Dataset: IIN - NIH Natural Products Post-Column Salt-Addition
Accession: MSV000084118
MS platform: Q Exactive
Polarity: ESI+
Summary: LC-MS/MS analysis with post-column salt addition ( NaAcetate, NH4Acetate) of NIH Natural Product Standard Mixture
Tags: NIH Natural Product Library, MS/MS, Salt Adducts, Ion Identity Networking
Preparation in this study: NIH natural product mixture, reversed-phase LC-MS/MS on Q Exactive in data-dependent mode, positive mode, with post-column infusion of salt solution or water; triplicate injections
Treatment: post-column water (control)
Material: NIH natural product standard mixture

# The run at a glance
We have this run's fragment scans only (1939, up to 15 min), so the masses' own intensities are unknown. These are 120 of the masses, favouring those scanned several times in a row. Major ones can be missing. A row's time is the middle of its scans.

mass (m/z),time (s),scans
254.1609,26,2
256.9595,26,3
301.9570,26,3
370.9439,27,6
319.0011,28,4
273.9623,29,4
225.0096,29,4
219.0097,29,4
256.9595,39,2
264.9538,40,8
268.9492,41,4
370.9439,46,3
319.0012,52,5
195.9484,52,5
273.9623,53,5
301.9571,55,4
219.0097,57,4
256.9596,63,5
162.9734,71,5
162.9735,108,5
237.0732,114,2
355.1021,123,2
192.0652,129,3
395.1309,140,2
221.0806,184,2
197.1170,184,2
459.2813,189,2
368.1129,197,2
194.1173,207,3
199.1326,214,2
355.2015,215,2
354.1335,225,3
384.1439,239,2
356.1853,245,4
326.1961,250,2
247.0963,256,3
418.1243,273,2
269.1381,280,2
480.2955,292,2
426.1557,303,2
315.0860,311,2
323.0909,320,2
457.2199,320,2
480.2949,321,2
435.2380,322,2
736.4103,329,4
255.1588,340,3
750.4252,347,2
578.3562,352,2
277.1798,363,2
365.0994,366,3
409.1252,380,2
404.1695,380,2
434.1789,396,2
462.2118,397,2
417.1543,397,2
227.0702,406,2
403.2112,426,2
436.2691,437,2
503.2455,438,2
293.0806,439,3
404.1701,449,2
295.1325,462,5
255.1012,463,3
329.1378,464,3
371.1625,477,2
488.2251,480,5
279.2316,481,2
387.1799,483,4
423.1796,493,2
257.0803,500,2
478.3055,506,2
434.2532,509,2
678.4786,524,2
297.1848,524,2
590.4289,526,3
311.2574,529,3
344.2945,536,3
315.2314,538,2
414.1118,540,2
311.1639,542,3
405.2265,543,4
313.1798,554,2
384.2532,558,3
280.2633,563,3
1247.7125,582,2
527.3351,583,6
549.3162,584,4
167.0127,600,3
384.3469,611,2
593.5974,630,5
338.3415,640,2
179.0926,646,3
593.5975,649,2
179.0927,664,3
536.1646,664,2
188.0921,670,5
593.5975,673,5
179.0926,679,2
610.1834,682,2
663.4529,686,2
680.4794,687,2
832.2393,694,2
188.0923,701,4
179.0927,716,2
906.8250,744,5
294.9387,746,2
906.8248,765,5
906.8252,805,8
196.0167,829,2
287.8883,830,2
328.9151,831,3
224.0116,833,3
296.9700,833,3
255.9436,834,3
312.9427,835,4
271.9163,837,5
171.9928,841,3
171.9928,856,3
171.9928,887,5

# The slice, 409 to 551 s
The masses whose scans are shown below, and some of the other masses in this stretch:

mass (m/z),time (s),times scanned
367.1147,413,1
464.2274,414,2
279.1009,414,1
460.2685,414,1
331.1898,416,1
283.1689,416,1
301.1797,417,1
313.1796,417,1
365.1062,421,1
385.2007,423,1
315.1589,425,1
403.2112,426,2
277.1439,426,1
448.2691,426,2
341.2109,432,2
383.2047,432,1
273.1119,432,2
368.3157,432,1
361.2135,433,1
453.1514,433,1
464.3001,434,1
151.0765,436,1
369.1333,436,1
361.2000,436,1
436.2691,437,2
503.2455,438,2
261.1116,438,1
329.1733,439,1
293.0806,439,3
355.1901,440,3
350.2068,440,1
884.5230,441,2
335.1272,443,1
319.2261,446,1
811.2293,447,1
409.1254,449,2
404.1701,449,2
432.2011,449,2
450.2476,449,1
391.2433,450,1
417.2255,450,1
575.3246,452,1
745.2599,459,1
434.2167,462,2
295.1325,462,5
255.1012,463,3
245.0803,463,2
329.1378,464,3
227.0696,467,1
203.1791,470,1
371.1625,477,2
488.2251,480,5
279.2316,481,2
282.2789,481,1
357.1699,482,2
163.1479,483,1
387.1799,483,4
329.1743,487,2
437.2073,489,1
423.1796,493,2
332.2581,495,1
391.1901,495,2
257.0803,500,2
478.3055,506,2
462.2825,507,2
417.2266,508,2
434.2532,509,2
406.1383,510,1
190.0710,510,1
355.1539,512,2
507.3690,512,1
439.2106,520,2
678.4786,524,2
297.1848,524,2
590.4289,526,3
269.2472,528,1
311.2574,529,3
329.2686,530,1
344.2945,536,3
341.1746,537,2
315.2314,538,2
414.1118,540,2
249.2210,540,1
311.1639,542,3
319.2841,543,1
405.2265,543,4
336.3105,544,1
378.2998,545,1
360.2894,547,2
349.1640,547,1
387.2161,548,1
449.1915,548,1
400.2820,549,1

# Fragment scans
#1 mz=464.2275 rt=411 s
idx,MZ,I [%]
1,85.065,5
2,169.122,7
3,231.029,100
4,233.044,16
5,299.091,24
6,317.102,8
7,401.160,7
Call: Ion C24H34NO8+, likely [M+NH4]+ of C24H30O8; structure open. Confidence 0.99. Class: Coumarins and derivatives.
Chance of each structure for C24H30O8 [M+NH4]+:
- CCOC(C)(C)C(COc1c2occc2c(OC)c2ccc(=O)oc12)OC(=O)CC(C)C (in silico) 0.22
- not listed 0.78
Peaks:
- 401.160: C22H25O7+
- 317.102: C17H17O6+
- 233.044: C12H9O5+
- 231.029: C12H7O5+
- 169.122: C10H17O2+
- 85.065: C5H9O+

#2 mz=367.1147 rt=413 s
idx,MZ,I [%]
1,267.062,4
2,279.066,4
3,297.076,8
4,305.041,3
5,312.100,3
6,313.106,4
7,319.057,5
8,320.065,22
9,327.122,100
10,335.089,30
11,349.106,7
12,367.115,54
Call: Ion C19H20NaO6+, likely [M+Na]+ of C19H20O6; structure open. Confidence 0.94.
Peaks:
- 367.115: precursor
- 349.106: C19H18NaO5+ (loss of H2O)
- 335.089: C18H16NaO5+ (loss of CH4O)
- 327.122: C19H19O5+ (loss of HNaO)
- 297.076: C17H13O5+
- 267.062: C14H12NaO4+

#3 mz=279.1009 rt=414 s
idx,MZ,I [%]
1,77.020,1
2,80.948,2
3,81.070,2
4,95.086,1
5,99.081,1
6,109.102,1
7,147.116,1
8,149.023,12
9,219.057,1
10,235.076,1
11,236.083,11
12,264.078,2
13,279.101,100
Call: The ion is C18H15O3+. Confidence 0.99.
Peaks:
- 279.101: precursor
- 264.078: C17H12O3+•
- 236.083: C16H12O2+•
- 235.076: C16H11O2+ (loss of C2H4O)
- 149.023: C8H5O3+
- 81.070: C6H9+

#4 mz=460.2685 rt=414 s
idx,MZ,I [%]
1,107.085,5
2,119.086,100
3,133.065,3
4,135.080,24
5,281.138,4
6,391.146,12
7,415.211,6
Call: Formula candidates: C26H38NO6+, score 0.67. Under C26H38NO6+: peaks explained: 415.211 C24H31O6+, 135.080 C9H11O+, 119.086 C9H11+, 107.085 C8H11+.

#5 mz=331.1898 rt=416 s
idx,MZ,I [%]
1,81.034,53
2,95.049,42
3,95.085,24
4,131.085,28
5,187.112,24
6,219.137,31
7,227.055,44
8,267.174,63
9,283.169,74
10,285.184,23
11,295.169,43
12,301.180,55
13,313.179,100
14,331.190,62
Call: The ion is C20H27O4+. Confidence 0.99.
Chance of each structure for C20H26O4 [M+H]+:
- Dehydrohautriwaic acid, CC1CCC2(CO)C(C(=O)O)=CC=CC2C1(C)CCc1ccoc1 0.10
- not listed 0.90
Peaks:
- 331.190: precursor
- 313.179: C20H25O3+ (loss of H2O)
- 301.180: C19H25O3+ (loss of CH2O)
- 295.169: C20H23O2+ (loss of 2 H2O)
- 285.184: C19H25O2+ (loss of CH2O2)
- 283.169: C19H23O2+ (loss of CH4O2)
- 267.174: C19H23O+ (loss of CH2O2 + H2O)
- 219.137: C14H19O2+
- 187.112: C13H15O+
- 131.085: C10H11+
- 95.085: C7H11+
- 95.049: C6H7O+
- 81.034: C5H5O+

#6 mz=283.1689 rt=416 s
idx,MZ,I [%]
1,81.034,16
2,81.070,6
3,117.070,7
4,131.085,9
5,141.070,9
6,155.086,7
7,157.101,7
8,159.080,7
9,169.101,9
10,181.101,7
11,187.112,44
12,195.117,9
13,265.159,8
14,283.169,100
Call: The ion is C19H23O2+. Confidence 0.99.
Peaks:
- 283.169: precursor
- 265.159: C19H21O+ (loss of H2O)
- 195.117: C15H15+ (loss of C4H8O2)
- 187.112: C13H15O+ (loss of C6H8O)
- 181.101: C14H13+
- 169.101: C13H13+
- 159.080: C11H11O+
- 157.101: C12H13+
- 155.086: C12H11+
- 141.070: C11H9+
- 131.085: C10H11+
- 117.070: C9H9+
- 81.070: C6H9+
- 81.034: C5H5O+

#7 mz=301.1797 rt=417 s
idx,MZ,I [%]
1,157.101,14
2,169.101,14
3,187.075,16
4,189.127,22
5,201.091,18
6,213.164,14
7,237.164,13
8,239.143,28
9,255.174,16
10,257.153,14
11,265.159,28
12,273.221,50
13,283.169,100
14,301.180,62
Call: The ion is C19H25O3+. Confidence 1.00.
Peaks:
- 301.180: precursor
- 283.169: C19H23O2+ (loss of H2O)
- 265.159: C19H21O+ (loss of 2 H2O)
- 257.153: C17H21O2+ (loss of C2H4O)
- 255.174: C18H23O+ (loss of CH2O2)
- 239.143: C17H19O+ (loss of C2H6O2)
- 237.164: C18H21+ (loss of CH2O2 + H2O)
- 213.164: C16H21+ (loss of C3H4O3)
- 201.091: C13H13O2+
- 189.127: C13H17O+
- 187.075: C12H11O2+
- 169.101: C13H13+
- 157.101: C12H13+

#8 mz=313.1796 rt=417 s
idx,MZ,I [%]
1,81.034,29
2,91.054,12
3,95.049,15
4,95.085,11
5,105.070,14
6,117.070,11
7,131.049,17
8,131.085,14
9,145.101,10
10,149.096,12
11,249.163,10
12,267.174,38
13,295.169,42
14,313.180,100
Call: The ion is C20H25O3+. Confidence 1.00.
Peaks:
- 313.180: precursor
- 295.169: C20H23O2+ (loss of H2O)
- 267.174: C19H23O+ (loss of CH2O2)
- 249.163: C19H21+ (loss of CH2O2 + H2O)
- 149.096: C10H13O+
- 145.101: C11H13+
- 131.085: C10H11+
- 131.049: C9H7O+
- 117.070: C9H9+
- 105.070: C8H9+
- 95.085: C7H11+
- 95.049: C6H7O+
- 91.054: C7H7+
- 81.034: C5H5O+

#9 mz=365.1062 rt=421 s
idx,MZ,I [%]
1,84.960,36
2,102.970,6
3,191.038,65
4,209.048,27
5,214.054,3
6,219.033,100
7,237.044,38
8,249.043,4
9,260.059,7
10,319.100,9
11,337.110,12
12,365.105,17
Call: Losses from the precursor: CO to 337.110. Formula candidates: C18H19ClFN2O3+, score 0.81. The first would be C18H18ClFN2O3 as [M+H]+. Under C18H19ClFN2O3+: fragments: 337.110 C17H19ClFN2O2+, 319.100 C17H17ClFN2O+, 237.044 C8H11ClFN2O3+, 219.033 C8H9ClFN2O2+, 209.048 C7H11ClFN2O2+.

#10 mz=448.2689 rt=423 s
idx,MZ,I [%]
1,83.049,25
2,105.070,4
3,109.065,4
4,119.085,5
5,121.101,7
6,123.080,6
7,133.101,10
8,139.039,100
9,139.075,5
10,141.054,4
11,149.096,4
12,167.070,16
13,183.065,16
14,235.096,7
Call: Ion C25H38NO6+, likely [M+NH4]+ of C25H34O6; structure open. Confidence 0.97.
Peaks:
- 235.096: C13H15O4+
- 183.065: C9H11O4+
- 167.070: C9H11O3+
- 139.075: C8H11O2+
- 139.039: C7H7O3+
- 133.101: C10H13+
- 123.080: C8H11O+
- 121.101: C9H13+
- 119.085: C9H11+
- 105.070: C8H9+
- 83.049: C5H7O+

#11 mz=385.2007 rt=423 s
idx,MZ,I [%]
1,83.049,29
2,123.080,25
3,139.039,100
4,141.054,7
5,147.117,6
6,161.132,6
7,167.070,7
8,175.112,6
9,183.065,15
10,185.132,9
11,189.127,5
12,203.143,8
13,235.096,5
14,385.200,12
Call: The ion is C23H29O5+. Confidence 1.00.
Peaks:
- 385.200: precursor
- 235.096: C13H15O4+
- 203.143: C14H19O+
- 189.127: C13H17O+
- 185.132: C14H17+
- 183.065: C9H11O4+
- 175.112: C12H15O+
- 167.070: C9H11O3+
- 161.132: C12H17+
- 147.117: C11H15+
- 141.054: C7H9O3+
- 139.039: C7H7O3+
- 123.080: C8H11O+
- 83.049: C5H7O+

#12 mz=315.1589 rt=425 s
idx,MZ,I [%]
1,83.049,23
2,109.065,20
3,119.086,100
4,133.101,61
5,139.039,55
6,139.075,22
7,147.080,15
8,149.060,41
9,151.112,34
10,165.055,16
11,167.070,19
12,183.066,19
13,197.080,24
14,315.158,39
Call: The ion is C19H23O4+. Confidence 0.98.
Peaks:
- 315.158: precursor
- 197.080: C10H13O4+
- 183.066: C9H11O4+
- 167.070: C9H11O3+
- 165.055: C9H9O3+
- 151.112: C10H15O+
- 149.060: C9H9O2+
- 147.080: C10H11O+
- 139.075: C8H11O2+
- 139.039: C7H7O3+
- 133.101: C10H13+
- 119.086: C9H11+
- 109.065: C7H9O+
- 83.049: C5H7O+

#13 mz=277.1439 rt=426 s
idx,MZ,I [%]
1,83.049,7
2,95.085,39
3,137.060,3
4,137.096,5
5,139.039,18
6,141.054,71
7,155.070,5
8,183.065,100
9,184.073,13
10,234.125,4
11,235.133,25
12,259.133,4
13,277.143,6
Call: The ion is C16H21O4+. Confidence 0.98. Class: Pyrans.
Peaks:
- 277.143: precursor
- 235.133: C14H19O3+ (loss of C2H2O)
- 183.065: C9H11O4+ (loss of C7H10)
- 155.070: C8H11O3+
- 141.054: C7H9O3+
- 139.039: C7H7O3+
- 137.096: C9H13O+
- 95.085: C7H11+
- 83.049: C5H7O+

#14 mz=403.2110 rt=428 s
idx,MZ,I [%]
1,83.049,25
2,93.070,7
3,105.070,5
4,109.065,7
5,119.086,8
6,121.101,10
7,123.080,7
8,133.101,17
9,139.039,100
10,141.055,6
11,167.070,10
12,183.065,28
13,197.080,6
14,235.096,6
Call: Ion C23H31O6+, likely [M+H]+ of C23H30O6; structure open. Confidence 0.72. Class: Pyrans.
Chance of each structure:
- COc1cc(=O)oc(C2(C)OC2C(C)=CC(C)=CC2(C)OC(C)C3(C)OC23)c1C as [M+H]+ 0.18
- COc1cc(=O)oc(C(C)=CC(C)(O)C(O)C(C)=CC2(C)OC(C)C3(C)OC23)c1C as [M+H-H2O]+ 0.05
- COc1cc(=O)oc(C(C)(O)C(O)C(C)=CC(C)=CC2(C)OC(C)C3(C)OC23)c1C as [M+H-H2O]+ 0.05
- not listed 0.72
Peaks:
- 235.096: C13H15O4+
- 197.080: C10H13O4+
- 183.065: C9H11O4+
- 167.070: C9H11O3+
- 141.055: C7H9O3+
- 139.039: C7H7O3+
- 133.101: C10H13+
- 123.080: C8H11O+
- 121.101: C9H13+
- 119.086: C9H11+
- 109.065: C7H9O+
- 105.070: C8H9+
- 93.070: C7H9+
- 83.049: C5H7O+

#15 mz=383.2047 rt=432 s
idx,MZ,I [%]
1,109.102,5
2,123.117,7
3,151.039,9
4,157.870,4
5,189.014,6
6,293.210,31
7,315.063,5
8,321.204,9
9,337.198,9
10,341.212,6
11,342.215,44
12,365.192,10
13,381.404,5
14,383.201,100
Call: Losses from the precursor: CH2O2 to 337.198. By mass alone: 123.117 C9H15+.

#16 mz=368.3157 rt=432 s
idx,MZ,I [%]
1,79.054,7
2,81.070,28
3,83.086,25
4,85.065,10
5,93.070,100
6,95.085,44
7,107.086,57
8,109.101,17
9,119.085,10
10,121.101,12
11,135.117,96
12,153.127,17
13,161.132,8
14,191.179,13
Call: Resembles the [M+CH3CN+H]+ spectrum of FA 18:1;O (m/z 340.2846); the precursor differs by +C2H4. Formula C20H38O3, [M+CH3CN+H]+. The scaffold is a hypothesis.
Peaks:
- 191.179: C14H23+
- 161.132: C12H17+
- 153.127: C10H17O+
- 135.117: C10H15+
- 121.101: C9H13+
- 119.085: C9H11+
- 109.101: C8H13+
- 107.086: C8H11+
- 95.085: C7H11+
- 93.070: C7H9+
- 85.065: C5H9O+
- 83.086: C6H11+
- 81.070: C6H9+
- 79.054: C6H7+

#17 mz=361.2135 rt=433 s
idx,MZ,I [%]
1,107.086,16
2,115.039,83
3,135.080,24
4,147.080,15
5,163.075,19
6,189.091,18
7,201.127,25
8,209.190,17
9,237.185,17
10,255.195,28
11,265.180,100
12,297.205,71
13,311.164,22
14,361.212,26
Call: By mass alone: 135.080 C9H11O+, 115.039 C5H7O3+, 107.086 C8H11+.

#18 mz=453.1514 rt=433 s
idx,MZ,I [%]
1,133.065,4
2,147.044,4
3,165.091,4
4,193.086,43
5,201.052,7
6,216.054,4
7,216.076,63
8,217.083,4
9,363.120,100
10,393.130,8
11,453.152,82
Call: Ion C23H26NaO8+, likely [M+Na]+ of C23H26O8; structure open. Confidence 0.97. Class: Benzene and substituted derivatives.
Chance of each structure for C23H26O8 [M+Na]+:
- C=CCc1cc(OC)c(OC(CO)C(OC(C)=O)c2ccc3c(c2)OCO3)c(OC)c1 (in silico) 0.09
- C=CCc1cc(OC)c(OC(C)C(OC(C)=O)c2cc(O)c3c(c2)OCO3)c(OC)c1 (in silico) 0.04
- C=CCc1cc(OC)c(OC(C)C(OC(C)=O)c2cc3c(cc2O)OCO3)c(OC)c1 (in silico) 0.03
- not listed 0.84
Peaks:
- 453.152: precursor
- 393.130: C21H22NaO6+ (loss of C2H4O2)
- 363.120: C20H20NaO5+ (loss of C3H6O3)
- 217.083: C11H14NaO3+
- 216.076: C11H13NaO3+•
- 201.052: C10H10NaO3+
- 193.086: C11H13O3+
- 165.091: C10H13O2+
- 133.065: C9H9O+

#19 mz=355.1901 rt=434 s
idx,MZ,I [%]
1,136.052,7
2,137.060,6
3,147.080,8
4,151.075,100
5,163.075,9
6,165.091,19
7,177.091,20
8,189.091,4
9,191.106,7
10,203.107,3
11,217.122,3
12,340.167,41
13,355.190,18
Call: The ion is C22H27O4+. Confidence 0.99.
Peaks:
- 355.190: precursor
- 340.167: C21H24O4+•
- 191.106: C12H15O2+
- 177.091: C11H13O2+
- 165.091: C10H13O2+
- 163.075: C10H11O2+
- 151.075: C9H11O2+
- 147.080: C10H11O+
- 137.060: C8H9O2+

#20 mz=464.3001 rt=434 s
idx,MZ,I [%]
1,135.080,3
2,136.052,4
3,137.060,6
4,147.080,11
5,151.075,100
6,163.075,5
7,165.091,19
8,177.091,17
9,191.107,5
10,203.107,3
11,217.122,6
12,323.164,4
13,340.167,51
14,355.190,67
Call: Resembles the [M+NH4]+ spectrum of 4-[(2R,3R)-3-[(3,4-dimethoxyphenyl)methyl]-4-methoxy-2-(methoxymethyl)butyl]-1,2-dimethoxybenzene (COCC(Cc1ccc(OC)c(OC)c1)C(COC)Cc1ccc(OC)c(OC)c1, m/z 436.2694); the precursor differs by +C2H4. Formula C26H38O6, [M+NH4]+. The scaffold is a hypothesis.
Peaks:
- 217.122: C14H17O2+
- 203.107: C13H15O2+
- 191.107: C12H15O2+
- 177.091: C11H13O2+
- 165.091: C10H13O2+
- 163.075: C10H11O2+
- 151.075: C9H11O2+
- 147.080: C10H11O+
- 137.060: C8H9O2+
- 135.080: C9H11O+

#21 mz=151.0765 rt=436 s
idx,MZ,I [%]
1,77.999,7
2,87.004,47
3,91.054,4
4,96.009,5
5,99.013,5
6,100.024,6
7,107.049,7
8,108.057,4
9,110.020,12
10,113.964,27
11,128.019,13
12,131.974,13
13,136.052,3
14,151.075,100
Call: By mass alone: 107.049 C7H7O+, 91.054 C7H7+.

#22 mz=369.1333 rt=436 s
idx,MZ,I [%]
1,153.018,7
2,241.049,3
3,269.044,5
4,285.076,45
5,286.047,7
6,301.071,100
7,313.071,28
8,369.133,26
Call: [M+H]+ of 5,7-Dihydroxy-3-[3-hydroxy-4-methoxy-5-(3-methylbut-2-enyl)phenyl]chromen-4-one (C21H20O6); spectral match. COc1c(O)cc(-c2coc3cc(O)cc(O)c3c2=O)cc1CC=C(C)C The spectrum does not separate it from COc1c(O)cc(-c2coc3cc(O)cc(O)c3c2=O)cc1C=CC(C)C. Belongs to Isoflavonoids.
Peaks:
- 369.133: precursor
- 313.071: C17H13O6+ (loss of C4H8)
- 301.071: C16H13O6+ (loss of C5H8)
- 285.076: C16H13O5+ (loss of C5H8O)
- 269.044: C15H9O5+
- 241.049: C14H9O4+
- 153.018: C7H5O4+

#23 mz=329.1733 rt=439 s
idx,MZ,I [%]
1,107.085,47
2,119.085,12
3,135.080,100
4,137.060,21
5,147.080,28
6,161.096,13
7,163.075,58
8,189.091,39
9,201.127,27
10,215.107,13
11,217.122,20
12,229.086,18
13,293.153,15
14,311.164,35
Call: The ion is C20H25O4+. Confidence 1.00.
Peaks:
- 311.164: C20H23O3+ (loss of H2O)
- 293.153: C20H21O2+ (loss of 2 H2O)
- 229.086: C14H13O3+
- 217.122: C14H17O2+
- 215.107: C14H15O2+
- 201.127: C14H17O+
- 189.091: C12H13O2+
- 163.075: C10H11O2+
- 161.096: C11H13O+
- 147.080: C10H11O+
- 137.060: C8H9O2+
- 135.080: C9H11O+
- 119.085: C9H11+
- 107.085: C8H11+

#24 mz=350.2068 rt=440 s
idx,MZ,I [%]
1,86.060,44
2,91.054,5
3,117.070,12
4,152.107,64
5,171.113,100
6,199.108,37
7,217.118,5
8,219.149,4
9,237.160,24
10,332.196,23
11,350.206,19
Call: The ion is C18H28N3O4+. Confidence 1.00. Class: Carboxylic acids and derivatives.
Peaks:
- 350.206: precursor
- 332.196: C18H26N3O3+ (loss of H2O)
- 237.160: C13H21N2O2+
- 219.149: C13H19N2O+
- 217.118: C9H17N2O4+
- 199.108: C9H15N2O3+
- 171.113: C8H15N2O2+
- 152.107: C9H14NO+
- 117.070: C9H9+
- 91.054: C7H7+
- 86.060: C4H8NO+

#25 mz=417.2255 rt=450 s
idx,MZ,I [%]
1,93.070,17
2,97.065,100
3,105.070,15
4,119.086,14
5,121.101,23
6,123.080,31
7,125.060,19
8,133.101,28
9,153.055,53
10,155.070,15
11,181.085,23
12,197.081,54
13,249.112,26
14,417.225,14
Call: Ion C24H33O6+, likely [M+H]+ of C24H32O6; structure open. Confidence 0.76.
Chance of each structure:
- Verrucosidin, COc1c(C)c(C2(C)OC2C(C)=CC(C)=CC2(C)OC(C)C3(C)OC23)oc(=O)c1C as [M+H]+ 0.15
- Penicyrone B, COc1c(C)c(C(C)(O)C=C(C)C(O)C(C)=CC2(C)OC(C)C3(C)OC23)oc(=O)c1C as [M+H-H2O]+ 0.12
- COc1c(C)c(C(C)=CC2(C)OC2C(C)=CC2(C)OC(C)C3(C)OC23)oc(=O)c1C as [M+H]+ (in silico) 0.04
- Verrucosidinol, COc1c(C)c(C(C)(O)C(O)C(C)=CC(C)=CC2(C)OC(C)C3(C)OC23)oc(=O)c1C as [M+H-H2O]+ 0.03
- not listed 0.66
Peaks:
- 417.225: precursor
- 249.112: C14H17O4+
- 197.081: C10H13O4+
- 181.085: C10H13O3+
- 155.070: C8H11O3+
- 153.055: C8H9O3+
- 133.101: C10H13+
- 125.060: C7H9O2+
- 123.080: C8H11O+
- 121.101: C9H13+
- 119.086: C9H11+
- 105.070: C8H9+
- 97.065: C6H9O+
- 93.070: C7H9+

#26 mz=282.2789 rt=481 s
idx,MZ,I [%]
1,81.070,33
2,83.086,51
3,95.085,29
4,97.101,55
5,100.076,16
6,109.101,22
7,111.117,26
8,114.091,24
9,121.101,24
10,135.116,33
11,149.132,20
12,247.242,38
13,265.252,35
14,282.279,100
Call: A weak lead: FA 18:1 amide, C18H35NO, [M+H]+. Confidence 0.64.
Peaks:
- 282.279: precursor
- 265.252: C18H33O+ (loss of NH3)
- 247.242: C18H31+ (loss of H2O + NH3)
- 149.132: C11H17+
- 135.116: C10H15+
- 121.101: C9H13+
- 114.091: C6H12NO+
- 111.117: C8H15+
- 109.101: C8H13+
- 100.076: C5H10NO+
- 97.101: C7H13+
- 95.085: C7H11+
- 83.086: C6H11+
- 81.070: C6H9+

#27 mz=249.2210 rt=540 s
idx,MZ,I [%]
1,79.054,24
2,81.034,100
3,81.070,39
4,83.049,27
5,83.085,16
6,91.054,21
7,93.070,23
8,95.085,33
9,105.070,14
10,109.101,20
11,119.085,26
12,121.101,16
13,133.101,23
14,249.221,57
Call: The ion is C17H29O+. Confidence 0.98.
Peaks:
- 249.221: precursor
- 133.101: C10H13+
- 121.101: C9H13+
- 119.085: C9H11+
- 109.101: C8H13+
- 105.070: C8H9+
- 95.085: C7H11+
- 93.070: C7H9+
- 91.054: C7H7+
- 83.085: C6H11+
- 83.049: C5H7O+
- 81.070: C6H9+
- 81.034: C5H5O+
- 79.054: C6H7+

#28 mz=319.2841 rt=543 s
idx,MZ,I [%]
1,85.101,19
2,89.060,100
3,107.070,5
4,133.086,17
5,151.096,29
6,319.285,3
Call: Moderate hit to Triethylene Glycol Monododecyl Ether, CCCCCCCCCCCCOCCOCCOCCO; C18H38O4 as [M+H]+. The formula is firmer than the structure. Chain, branch and double-bond positions are not determined.
Peaks:
- 319.285: precursor
- 151.096: C6H15O4+
- 107.070: C4H11O3+
- 85.101: C6H13+

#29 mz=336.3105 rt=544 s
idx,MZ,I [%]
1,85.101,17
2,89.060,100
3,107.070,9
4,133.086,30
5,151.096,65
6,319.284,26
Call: Appears at about the same time as scan 28, and together they fit one molecule, C18H38O4, as [M+H]+ there and [M+NH4]+ here. Likely Triethylene Glycol Monododecyl Ether, CCCCCCCCCCCCOCCOCCOCCO or a close isomer (C18H38O4, [M+NH4]+). Confidence 0.72. Class: Organooxygen compounds.
Peaks:
- 319.284: C18H39O4+ (loss of NH3)
- 151.096: C6H15O4+
- 107.070: C4H11O3+
- 85.101: C6H13+

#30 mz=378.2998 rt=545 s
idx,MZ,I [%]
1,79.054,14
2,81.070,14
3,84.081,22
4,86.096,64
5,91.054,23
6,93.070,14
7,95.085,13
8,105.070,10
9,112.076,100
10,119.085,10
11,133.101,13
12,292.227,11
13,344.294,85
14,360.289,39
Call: The ion is C23H40NO3+. Confidence 1.00. Class: Piperidines.
Peaks:
- 360.289: C23H38NO2+ (loss of H2O)
- 292.227: C18H30NO2+ (loss of C5H10O)
- 133.101: C10H13+
- 119.085: C9H11+
- 112.076: C6H10NO+
- 105.070: C8H9+
- 95.085: C7H11+
- 93.070: C7H9+
- 91.054: C7H7+
- 86.096: C5H12N+
- 84.081: C5H10N+
- 81.070: C6H9+
- 79.054: C6H7+

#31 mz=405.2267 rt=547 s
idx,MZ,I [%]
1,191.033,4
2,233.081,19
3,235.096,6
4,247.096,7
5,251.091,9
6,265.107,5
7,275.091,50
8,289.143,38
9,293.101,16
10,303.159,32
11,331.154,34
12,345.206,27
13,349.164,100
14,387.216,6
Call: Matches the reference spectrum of 3-[5-hydroxy-7-methoxy-2,3-dimethyl-6-(3-methylbut-2-enyl)-4-oxo-2,3-dihydrochromen-8-yl]hexanoic acid. Formula C23H32O6, ion [M+H]+, structure COc1c(CC=C(C)C)c(O)c2c(c1C(CCC)CC(=O)O)OC(C)C(C)C2=O. Belongs to Benzopyrans.
Peaks:
- 387.216: C23H31O5+ (loss of H2O)
- 349.164: C19H25O6+ (piece *Cc1c(O)c2c(c(C(CCC)CC(=O)O)c1OC)OC(C)C(C)C2=O)
- 345.206: C21H29O4+ (piece *C(CCC)c1c(OC)c(CC=C(C)C)c(O)c2c1OC(C)C(C)C2=O)
- 331.154: C19H23O5+ (loss of C4H10O)
- 303.159: C18H23O4+
- 293.101: C15H17O6+
- 289.143: C17H21O4+ (piece *c1c(OC)c(CC=C(C)C)c(O)c2c1OC(C)C(C)C2=O)
- 275.091: C15H15O5+
- 265.107: C14H17O5+
- 251.091: C13H15O5+
- 247.096: C14H15O4+
- 235.096: C13H15O4+
- 233.081: C13H13O4+
- 191.033: C10H7O4+

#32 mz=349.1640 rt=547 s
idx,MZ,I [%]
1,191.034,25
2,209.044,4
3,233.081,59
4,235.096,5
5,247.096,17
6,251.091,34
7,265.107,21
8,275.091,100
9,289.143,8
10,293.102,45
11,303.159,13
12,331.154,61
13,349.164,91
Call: The ion is C19H25O6+. Confidence 1.00.
Peaks:
- 349.164: precursor
- 331.154: C19H23O5+ (loss of H2O)
- 303.159: C18H23O4+ (loss of CH2O2)
- 293.102: C15H17O6+ (loss of C4H8)
- 289.143: C17H21O4+ (loss of C2H4O2)
- 275.091: C15H15O5+ (loss of C4H10O)
- 265.107: C14H17O5+ (loss of C5H8O)
- 251.091: C13H15O5+ (loss of C6H10O)
- 247.096: C14H15O4+
- 235.096: C13H15O4+
- 233.081: C13H13O4+
- 191.034: C10H7O4+

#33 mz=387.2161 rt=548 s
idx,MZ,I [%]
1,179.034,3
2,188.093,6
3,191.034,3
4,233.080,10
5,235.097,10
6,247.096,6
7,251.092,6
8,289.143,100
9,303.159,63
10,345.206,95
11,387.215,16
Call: Comes out with scan 31, and together they fit one molecule, C23H32O6, as [M+H]+ there and [M+H-H2O]+ here. So this ion is probably C23H31O5+.
Peaks:
- 387.215: precursor
- 345.206: C21H29O4+ (loss of C2H2O)
- 303.159: C18H23O4+ (loss of C5H8O)
- 289.143: C17H21O4+ (loss of C6H10O)
- 251.092: C13H15O5+
- 247.096: C14H15O4+
- 235.097: C13H15O4+
- 233.080: C13H13O4+

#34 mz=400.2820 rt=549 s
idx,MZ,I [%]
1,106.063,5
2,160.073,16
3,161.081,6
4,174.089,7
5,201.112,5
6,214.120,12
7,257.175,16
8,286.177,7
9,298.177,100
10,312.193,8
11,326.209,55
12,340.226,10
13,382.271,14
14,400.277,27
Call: A weak lead: FA 18:3;O2 amide of piperidine, C23H39NO3, [M+Na]+. This ion alone may not settle the call. Confidence 0.54.
Peaks:
- 382.271: C23H37NNaO2+ (loss of H2O)
- 326.209: C19H29NNaO2+ (loss of C4H10O)
- 312.193: C18H27NNaO2+ (loss of C5H12O)
- 298.177: C17H25NNaO2+
- 286.177: C16H25NNaO2+
- 257.175: C15H24NNaO+•
- 214.120: C12H17NNaO+
- 174.089: C9H13NNaO+
- 160.073: C8H11NNaO+
- 106.063: C5H9NNa+

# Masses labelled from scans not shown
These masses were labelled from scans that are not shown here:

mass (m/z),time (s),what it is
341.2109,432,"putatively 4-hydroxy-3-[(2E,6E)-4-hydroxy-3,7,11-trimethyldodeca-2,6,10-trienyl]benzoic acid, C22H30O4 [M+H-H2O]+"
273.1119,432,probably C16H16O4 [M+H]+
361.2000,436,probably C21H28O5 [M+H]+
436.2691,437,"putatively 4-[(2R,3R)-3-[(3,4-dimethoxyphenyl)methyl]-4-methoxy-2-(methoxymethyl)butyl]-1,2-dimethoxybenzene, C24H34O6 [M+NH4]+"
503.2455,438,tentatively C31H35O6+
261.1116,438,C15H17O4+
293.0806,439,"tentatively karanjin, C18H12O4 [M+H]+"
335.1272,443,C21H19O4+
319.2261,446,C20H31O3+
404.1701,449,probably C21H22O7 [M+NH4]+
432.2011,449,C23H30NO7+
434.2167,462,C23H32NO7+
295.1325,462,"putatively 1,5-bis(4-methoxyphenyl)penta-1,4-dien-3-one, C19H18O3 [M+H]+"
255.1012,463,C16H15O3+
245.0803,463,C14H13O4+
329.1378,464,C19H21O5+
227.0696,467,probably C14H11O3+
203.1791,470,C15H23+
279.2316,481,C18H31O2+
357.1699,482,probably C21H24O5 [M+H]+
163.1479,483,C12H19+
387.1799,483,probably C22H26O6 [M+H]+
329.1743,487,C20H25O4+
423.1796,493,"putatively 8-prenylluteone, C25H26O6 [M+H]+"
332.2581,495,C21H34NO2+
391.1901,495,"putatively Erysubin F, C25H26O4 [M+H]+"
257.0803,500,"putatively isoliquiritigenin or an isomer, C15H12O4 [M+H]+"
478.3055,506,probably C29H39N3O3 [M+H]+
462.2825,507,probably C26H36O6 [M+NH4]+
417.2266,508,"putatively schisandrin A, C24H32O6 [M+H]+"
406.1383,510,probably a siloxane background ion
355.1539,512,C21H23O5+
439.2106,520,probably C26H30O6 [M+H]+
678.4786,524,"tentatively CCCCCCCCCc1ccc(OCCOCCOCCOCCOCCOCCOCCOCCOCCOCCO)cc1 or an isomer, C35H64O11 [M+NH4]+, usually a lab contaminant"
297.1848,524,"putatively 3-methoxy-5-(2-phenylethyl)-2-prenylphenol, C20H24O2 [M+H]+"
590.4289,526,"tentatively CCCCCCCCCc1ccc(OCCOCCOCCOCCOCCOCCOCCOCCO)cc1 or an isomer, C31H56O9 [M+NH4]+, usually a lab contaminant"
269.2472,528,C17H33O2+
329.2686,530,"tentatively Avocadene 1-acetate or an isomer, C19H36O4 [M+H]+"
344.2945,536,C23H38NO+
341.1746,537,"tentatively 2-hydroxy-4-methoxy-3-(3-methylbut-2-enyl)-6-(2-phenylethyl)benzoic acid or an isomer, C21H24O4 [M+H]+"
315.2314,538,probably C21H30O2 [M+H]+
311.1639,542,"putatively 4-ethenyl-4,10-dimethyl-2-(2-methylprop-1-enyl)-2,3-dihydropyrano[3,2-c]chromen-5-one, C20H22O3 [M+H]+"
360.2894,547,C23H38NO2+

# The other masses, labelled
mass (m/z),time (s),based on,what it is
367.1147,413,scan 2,probably C19H20O6 [M+Na]+
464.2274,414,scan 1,probably C24H30O8 [M+NH4]+
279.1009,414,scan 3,C18H15O3+
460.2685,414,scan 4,unknown
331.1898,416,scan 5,C20H27O4+
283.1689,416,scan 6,C19H23O2+
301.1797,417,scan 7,C19H25O3+
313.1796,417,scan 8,C20H25O3+
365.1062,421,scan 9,unknown
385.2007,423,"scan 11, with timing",probably [M+H-H2O]+ of the molecule that gives 403.2112 (C23H30O6)
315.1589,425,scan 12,C19H23O4+
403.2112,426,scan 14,probably C23H30O6 [M+H]+
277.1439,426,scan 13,C16H21O4+
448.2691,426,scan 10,probably C25H34O6 [M+NH4]+
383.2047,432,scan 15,unknown
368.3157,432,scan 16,probably C20H38O3 [M+CH3CN+H]+
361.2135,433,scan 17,unknown
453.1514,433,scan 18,probably C23H26O8 [M+Na]+
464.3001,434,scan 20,probably C26H38O6 [M+NH4]+
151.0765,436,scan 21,unknown
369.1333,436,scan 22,"putatively 5,7-Dihydroxy-3-[3-hydroxy-4-methoxy-5-(3-methylbut-2-enyl)phenyl]chromen-4-one or an isomer, C21H20O6 [M+H]+"
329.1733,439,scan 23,C20H25O4+
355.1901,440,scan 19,C22H27O4+
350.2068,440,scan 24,C18H28N3O4+
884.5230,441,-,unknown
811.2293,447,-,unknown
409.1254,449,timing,probably [M+Na]+ of the molecule that gives 404.1701 (C21H22O7)
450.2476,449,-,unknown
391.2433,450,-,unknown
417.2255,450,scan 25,probably C24H32O6 [M+H]+
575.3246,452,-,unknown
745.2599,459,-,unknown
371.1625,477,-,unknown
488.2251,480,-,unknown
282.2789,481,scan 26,"tentatively FA 18:1 amide, C18H35NO [M+H]+, usually a lab contaminant"
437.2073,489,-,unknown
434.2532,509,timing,probably [M+NH4]+ of the molecule that gives 417.2266 (putatively schisandrin A)
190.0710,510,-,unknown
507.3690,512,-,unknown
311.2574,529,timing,probably [M+H-H2O]+ of the molecule that gives 329.2686 (tentatively Avocadene 1-acetate or an isomer)
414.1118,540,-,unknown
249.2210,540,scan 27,C17H29O+
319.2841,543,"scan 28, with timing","probably [M+H]+ of the molecule that gives 336.3105 (likely Triethylene Glycol Monododecyl Ether or an isomer), usually a lab contaminant"
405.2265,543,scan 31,"putatively 3-[5-hydroxy-7-methoxy-2,3-dimethyl-6-(3-methylbut-2-enyl)-4-oxo-2,3-dihydrochromen-8-yl]hexanoic acid, C23H32O6 [M+H]+"
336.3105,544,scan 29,"likely Triethylene Glycol Monododecyl Ether or an isomer, C18H38O4 [M+NH4]+, usually a lab contaminant"
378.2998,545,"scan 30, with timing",probably [M+H]+ of the molecule that gives 400.2820 (tentatively FA 18:3;O2 amide of piperidine)
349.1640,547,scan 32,C19H25O6+
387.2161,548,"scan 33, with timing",probably [M+H-H2O]+ of the molecule that gives 405.2265 (C23H32O6)
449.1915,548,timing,probably [M+2Na-H]+ of the molecule that gives 405.2265 (C23H32O6)
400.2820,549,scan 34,"tentatively FA 18:3;O2 amide of piperidine, C23H39NO3 [M+Na]+"

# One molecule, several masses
- At 426 s, 2 masses probably come from one molecule, C23H30O6: 403.2112 [M+H]+ and 385.2007 [M+H-H2O]+.
- At 449 s, 2 masses probably come from one molecule, C21H22O7: 404.1701 [M+NH4]+ and 409.1254 [M+Na]+.
- At 508 s, 2 masses probably come from one molecule, putatively schisandrin A (C24H32O6): 417.2266 [M+H]+ and 434.2532 [M+NH4]+.
- At 530 s, 2 masses probably come from one molecule, tentatively Avocadene 1-acetate or an isomer (C19H36O4): 329.2686 [M+H]+ and 311.2574 [M+H-H2O]+.
- At 543 s, 3 masses probably come from one molecule, putatively 3-[5-hydroxy-7-methoxy-2,3-dimethyl-6-(3-methylbut-2-enyl)-4-oxo-2,3-dihydrochromen-8-yl]hexanoic acid (C23H32O6): 405.2265 [M+H]+, 387.2161 [M+H-H2O]+ and 449.1915 [M+2Na-H]+.
- At 544 s, 2 masses probably come from one molecule, likely Triethylene Glycol Monododecyl Ether or an isomer (C18H38O4), usually a lab contaminant: 336.3105 [M+NH4]+ and 319.2841 [M+H]+.
- At 549 s, 2 masses probably come from one molecule, tentatively FA 18:3;O2 amide of piperidine (C23H39NO3): 400.2820 [M+Na]+ and 378.2998 [M+H]+.